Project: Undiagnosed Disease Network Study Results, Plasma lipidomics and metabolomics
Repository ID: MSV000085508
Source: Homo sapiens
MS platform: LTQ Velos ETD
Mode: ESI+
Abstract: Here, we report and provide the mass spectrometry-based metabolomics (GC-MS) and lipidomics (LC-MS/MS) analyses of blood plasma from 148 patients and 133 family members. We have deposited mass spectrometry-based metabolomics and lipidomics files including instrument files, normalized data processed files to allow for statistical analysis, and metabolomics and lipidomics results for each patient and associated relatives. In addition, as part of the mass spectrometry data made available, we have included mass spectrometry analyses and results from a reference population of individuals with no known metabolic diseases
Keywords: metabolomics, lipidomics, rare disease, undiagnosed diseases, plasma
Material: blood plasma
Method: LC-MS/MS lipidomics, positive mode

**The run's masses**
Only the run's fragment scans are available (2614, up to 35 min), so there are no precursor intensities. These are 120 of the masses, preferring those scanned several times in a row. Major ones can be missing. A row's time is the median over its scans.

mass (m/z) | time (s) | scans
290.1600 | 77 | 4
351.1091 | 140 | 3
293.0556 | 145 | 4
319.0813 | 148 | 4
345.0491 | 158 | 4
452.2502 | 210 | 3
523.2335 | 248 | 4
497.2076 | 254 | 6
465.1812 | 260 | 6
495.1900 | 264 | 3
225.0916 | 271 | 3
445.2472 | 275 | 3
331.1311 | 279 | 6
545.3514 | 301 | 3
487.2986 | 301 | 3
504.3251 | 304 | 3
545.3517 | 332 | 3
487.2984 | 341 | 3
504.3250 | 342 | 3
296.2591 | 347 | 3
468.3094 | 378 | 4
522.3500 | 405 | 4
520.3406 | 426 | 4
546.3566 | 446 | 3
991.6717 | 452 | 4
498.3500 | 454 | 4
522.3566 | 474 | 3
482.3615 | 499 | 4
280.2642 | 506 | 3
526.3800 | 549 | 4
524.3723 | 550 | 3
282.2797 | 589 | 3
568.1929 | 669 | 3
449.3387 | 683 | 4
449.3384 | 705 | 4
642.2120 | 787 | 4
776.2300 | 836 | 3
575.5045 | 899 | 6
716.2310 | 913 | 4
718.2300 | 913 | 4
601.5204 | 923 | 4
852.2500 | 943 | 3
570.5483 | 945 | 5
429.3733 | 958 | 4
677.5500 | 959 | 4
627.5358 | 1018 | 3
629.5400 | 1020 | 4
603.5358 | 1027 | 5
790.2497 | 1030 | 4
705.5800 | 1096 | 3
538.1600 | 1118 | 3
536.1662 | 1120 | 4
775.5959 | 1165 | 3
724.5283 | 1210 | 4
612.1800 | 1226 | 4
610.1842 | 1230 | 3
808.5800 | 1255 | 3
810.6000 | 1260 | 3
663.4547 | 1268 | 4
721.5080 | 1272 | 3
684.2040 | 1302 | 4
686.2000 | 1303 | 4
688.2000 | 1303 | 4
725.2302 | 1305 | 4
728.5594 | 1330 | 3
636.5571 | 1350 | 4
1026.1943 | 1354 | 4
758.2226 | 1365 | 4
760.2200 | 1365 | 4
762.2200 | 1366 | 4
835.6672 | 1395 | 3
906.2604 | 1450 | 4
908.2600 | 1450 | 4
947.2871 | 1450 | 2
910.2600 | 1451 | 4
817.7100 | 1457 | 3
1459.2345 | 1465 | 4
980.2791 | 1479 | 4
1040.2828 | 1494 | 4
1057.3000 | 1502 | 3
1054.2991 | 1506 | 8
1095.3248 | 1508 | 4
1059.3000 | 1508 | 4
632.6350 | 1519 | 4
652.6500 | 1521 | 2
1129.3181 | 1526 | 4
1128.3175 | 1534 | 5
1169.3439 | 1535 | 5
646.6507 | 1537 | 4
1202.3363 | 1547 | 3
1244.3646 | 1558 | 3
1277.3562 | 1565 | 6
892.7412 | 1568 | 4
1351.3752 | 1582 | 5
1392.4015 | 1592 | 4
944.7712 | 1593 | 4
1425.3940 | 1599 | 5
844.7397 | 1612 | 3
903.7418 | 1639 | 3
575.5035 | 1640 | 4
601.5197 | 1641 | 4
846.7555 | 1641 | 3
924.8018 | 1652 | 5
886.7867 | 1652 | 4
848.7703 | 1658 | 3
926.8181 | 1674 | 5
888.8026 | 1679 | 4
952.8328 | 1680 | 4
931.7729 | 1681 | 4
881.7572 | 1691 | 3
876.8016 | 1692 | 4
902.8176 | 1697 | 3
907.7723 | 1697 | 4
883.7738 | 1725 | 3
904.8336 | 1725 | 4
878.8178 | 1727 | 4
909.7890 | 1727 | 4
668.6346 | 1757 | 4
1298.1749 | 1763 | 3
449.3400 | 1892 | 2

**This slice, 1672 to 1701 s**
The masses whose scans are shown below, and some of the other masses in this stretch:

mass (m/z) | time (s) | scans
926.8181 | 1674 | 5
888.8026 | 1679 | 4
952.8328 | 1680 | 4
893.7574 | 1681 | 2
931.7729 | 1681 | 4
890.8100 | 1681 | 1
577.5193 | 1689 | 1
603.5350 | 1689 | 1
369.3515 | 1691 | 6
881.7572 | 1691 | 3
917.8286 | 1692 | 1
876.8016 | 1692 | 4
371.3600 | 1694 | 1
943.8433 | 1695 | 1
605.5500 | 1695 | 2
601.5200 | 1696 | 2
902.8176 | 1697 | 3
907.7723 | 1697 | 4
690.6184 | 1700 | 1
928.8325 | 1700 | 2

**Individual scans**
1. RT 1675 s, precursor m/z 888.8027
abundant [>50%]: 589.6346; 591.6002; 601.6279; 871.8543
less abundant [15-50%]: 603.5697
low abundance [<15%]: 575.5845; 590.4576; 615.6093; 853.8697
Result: Ion formula C56H106NO6+; adduct and structure open.

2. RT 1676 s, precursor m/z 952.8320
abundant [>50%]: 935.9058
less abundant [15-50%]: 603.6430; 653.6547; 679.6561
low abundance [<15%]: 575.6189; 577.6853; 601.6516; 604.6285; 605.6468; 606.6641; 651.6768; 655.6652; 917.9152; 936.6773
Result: Ion formula C61H110NO6+; adduct and structure open. A better scan would help confirm this. Much of the strong signal is not assigned to this ion.

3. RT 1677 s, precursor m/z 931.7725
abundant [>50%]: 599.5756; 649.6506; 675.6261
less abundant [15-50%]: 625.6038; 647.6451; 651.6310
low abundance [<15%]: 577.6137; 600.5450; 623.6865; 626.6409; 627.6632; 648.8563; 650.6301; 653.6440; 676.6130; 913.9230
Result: Ion C59H104NaO6+, likely [M+Na]+ of C59H104O6; structure open. A better scan would help confirm this. Confidence 0.90.
Peaks:
  653.6440: C42H85O4+
  651.6310: C42H83O4+
  649.6506: C43H85O3+

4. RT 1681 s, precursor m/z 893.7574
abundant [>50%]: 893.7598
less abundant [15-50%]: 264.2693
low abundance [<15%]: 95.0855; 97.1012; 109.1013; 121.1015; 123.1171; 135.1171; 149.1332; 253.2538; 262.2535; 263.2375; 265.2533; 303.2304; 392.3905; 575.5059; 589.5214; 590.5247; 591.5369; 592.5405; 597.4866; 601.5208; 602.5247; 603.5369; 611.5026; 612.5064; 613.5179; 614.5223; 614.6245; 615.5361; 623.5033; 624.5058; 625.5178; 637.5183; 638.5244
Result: Ion formula C56H102NaO6+; adduct and structure open. Confidence 0.96. Class: Glycerolipids.
Peaks:
  893.7598: precursor
  637.5183: C40H70NaO4+
  623.5033: C39H68NaO4+
  589.5214: C38H69O4+
  575.5059: C37H67O4+
  303.2304: C18H32NaO2+
  265.2533: C18H33O+
  263.2375: C18H31O+
  253.2538: C17H33O+
  135.1171: C10H15+
  123.1171: C9H15+
  121.1015: C9H13+
  109.1013: C8H13+
  97.1012: C7H13+
  95.0855: C7H11+

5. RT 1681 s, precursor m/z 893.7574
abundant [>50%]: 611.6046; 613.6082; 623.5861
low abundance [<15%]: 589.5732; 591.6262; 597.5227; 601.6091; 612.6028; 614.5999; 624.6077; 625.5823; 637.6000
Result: Ion formula C56H102NaO6+; adduct and structure open. A better scan would help confirm this.

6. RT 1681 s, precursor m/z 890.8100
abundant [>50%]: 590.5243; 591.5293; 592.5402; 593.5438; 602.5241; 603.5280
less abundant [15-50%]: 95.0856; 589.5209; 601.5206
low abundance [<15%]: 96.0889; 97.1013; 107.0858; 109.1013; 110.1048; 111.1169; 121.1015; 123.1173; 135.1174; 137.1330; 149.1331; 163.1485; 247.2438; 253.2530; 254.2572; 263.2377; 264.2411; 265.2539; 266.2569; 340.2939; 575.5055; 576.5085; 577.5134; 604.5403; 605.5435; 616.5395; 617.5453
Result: Ion formula C56H106NO6+; adduct and structure open. The selected precursor is its M+2 isotope peak.

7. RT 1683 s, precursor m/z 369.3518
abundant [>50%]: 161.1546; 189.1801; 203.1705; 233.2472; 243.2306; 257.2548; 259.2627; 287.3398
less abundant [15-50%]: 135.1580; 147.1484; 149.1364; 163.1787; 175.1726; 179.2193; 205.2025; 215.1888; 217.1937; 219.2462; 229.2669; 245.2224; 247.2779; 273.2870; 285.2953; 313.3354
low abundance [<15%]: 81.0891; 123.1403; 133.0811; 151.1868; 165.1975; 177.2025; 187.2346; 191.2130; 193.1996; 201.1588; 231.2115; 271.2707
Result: Ion formula C27H45+; adduct and structure open. A better scan would help confirm this. Much of the strong signal is not assigned to this ion.

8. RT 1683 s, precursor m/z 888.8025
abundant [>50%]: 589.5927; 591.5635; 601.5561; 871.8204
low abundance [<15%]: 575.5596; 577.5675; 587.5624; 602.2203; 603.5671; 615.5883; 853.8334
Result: Best ion formula, uncertain: C56H106NO6+.
Peaks:
  601.5561: C40H73O3+
  589.5927: C40H77O2+
  587.5624: C36H75O5+

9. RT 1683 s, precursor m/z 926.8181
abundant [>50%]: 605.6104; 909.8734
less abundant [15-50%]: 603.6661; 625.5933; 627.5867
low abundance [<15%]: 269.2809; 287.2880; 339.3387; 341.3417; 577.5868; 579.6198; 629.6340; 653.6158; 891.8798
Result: Best ion formula, uncertain: C59H108NO6+. Confidence 0.82.
Peaks:
  625.5933: C43H77O2+

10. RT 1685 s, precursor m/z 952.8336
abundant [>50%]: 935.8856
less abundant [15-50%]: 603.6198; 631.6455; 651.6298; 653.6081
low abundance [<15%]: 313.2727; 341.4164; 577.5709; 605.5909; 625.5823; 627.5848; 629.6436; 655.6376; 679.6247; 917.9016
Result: Best ion formula, uncertain: C61H110NO6+.

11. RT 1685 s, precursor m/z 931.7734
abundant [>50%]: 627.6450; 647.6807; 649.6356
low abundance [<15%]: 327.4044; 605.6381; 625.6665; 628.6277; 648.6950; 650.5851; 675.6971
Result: Ion formula C59H104NaO6+; adduct and structure open. A better scan would help confirm this.

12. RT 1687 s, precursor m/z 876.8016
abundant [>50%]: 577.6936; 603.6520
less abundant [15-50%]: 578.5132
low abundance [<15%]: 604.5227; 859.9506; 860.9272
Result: Ion formula C55H106NO6+; adduct and structure open. A better scan would help confirm this.

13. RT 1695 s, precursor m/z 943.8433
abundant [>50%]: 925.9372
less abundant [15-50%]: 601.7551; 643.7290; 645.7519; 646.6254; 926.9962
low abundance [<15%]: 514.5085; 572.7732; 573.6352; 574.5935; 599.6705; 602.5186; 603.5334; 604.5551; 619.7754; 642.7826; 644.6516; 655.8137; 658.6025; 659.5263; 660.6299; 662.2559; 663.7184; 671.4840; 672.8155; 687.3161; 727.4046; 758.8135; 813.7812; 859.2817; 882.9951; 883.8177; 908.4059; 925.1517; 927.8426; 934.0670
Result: Best ion formula, uncertain: C59H111N2O6+. This ion alone may not settle the call.

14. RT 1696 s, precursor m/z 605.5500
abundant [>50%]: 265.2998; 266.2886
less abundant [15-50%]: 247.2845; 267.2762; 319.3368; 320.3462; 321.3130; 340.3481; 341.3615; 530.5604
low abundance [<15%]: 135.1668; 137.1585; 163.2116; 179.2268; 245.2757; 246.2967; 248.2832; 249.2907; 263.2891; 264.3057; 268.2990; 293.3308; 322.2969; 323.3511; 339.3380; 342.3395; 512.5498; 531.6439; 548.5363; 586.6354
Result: Ion formula C39H73O4+; adduct and structure open. A better scan would help confirm this.

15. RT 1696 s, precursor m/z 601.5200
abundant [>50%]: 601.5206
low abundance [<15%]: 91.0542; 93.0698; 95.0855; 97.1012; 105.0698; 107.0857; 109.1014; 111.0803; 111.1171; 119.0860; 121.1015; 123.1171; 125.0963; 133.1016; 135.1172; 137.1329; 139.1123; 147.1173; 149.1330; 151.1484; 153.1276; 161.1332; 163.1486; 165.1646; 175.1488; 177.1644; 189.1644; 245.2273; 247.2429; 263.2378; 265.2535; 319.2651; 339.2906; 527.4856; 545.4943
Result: Ion C39H69O4+, likely [M+H-H2O]+ of C39H70O5; structure open. Confidence 0.85.
Peaks:
  601.5206: precursor
  545.4943: C36H65O3+ (C3H4O lost)
  527.4856: C36H63O2+ (C3H6O2 lost)
  339.2906: C21H39O3+
  319.2651: C21H35O2+
  265.2535: C18H33O+
  263.2378: C18H31O+
  247.2429: C18H31+
  245.2273: C18H29+
  189.1644: C14H21+
  177.1644: C13H21+
  175.1488: C13H19+
  165.1646: C12H21+
  163.1486: C12H19+
  161.1332: C12H17+
  153.1276: C10H17O+
  151.1484: C11H19+
  149.1330: C11H17+
  147.1173: C11H15+
  139.1123: C9H15O+
  137.1329: C10H17+
  135.1172: C10H15+
  133.1016: C10H13+
  125.0963: C8H13O+
  123.1171: C9H15+
  121.1015: C9H13+
  119.0860: C9H11+
  111.1171: C8H15+
  111.0803: C7H11O+
  109.1014: C8H13+
  107.0857: C8H11+
  105.0698: C8H9+
  97.1012: C7H13+
  95.0855: C7H11+
  93.0698: C7H9+
  91.0542: C7H7+

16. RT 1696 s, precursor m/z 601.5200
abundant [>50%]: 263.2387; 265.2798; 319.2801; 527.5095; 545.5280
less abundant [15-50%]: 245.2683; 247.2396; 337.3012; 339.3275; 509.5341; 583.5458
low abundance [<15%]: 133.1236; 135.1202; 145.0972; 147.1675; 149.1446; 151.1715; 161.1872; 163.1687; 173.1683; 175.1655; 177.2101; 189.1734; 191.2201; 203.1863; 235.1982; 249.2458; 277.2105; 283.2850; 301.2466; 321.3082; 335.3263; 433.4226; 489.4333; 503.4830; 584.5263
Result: Best ion formula, uncertain: C39H69O4+.

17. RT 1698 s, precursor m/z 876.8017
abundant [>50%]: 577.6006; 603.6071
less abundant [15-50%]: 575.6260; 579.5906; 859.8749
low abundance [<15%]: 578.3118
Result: Ion formula C55H106NO6+; adduct and structure open. A better scan would help confirm this.

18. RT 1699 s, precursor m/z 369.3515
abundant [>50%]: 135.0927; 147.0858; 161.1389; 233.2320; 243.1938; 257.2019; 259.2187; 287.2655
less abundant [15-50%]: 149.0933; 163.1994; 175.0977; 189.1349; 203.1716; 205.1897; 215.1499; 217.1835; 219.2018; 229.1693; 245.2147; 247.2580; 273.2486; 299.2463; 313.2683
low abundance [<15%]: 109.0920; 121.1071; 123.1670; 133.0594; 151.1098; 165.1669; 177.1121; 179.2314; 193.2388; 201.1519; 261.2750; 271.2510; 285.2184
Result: Ion formula C27H45+; adduct and structure open. A better scan would help confirm this. Much of the strong signal is not assigned to this ion.

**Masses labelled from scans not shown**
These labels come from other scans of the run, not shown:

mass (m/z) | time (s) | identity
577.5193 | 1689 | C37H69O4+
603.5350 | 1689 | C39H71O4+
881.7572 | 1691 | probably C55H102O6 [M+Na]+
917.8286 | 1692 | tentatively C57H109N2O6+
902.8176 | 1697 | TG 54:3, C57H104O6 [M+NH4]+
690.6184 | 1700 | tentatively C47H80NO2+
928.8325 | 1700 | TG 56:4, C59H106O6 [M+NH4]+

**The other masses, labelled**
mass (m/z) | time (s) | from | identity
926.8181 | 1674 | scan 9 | tentatively C59H108NO6+
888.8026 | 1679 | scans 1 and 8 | probably C56H106NO6+
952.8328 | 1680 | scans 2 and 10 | probably C61H110NO6+ (the spectrum may be mixed)
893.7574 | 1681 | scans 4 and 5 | C56H102NaO6+
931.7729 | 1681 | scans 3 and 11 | probably C59H104O6 [M+Na]+
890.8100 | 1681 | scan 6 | perhaps an isotope peak of C56H106NO6+
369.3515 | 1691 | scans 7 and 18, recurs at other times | probably C27H45+ (the spectrum may be mixed) (perhaps background, or a peak's tail)
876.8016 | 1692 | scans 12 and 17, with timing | probably [M+NH4]+ of the molecule that gives 881.7572 (C55H102O6)
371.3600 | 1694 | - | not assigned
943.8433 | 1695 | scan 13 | tentatively C59H111N2O6+
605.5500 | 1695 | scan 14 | probably C39H73O4+
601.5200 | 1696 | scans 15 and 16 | probably C39H70O5 [M+H-H2O]+
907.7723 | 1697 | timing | probably [M+Na]+ of the molecule that gives 902.8176 (TG 54:3)

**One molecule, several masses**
- At 1691 s, 2 masses probably come from one molecule, C55H102O6: 881.7572 [M+Na]+ and 876.8016 [M+NH4]+.
- At 1697 s, 2 masses probably come from one molecule, TG 54:3 (C57H104O6): 902.8176 [M+NH4]+ and 907.7723 [M+Na]+.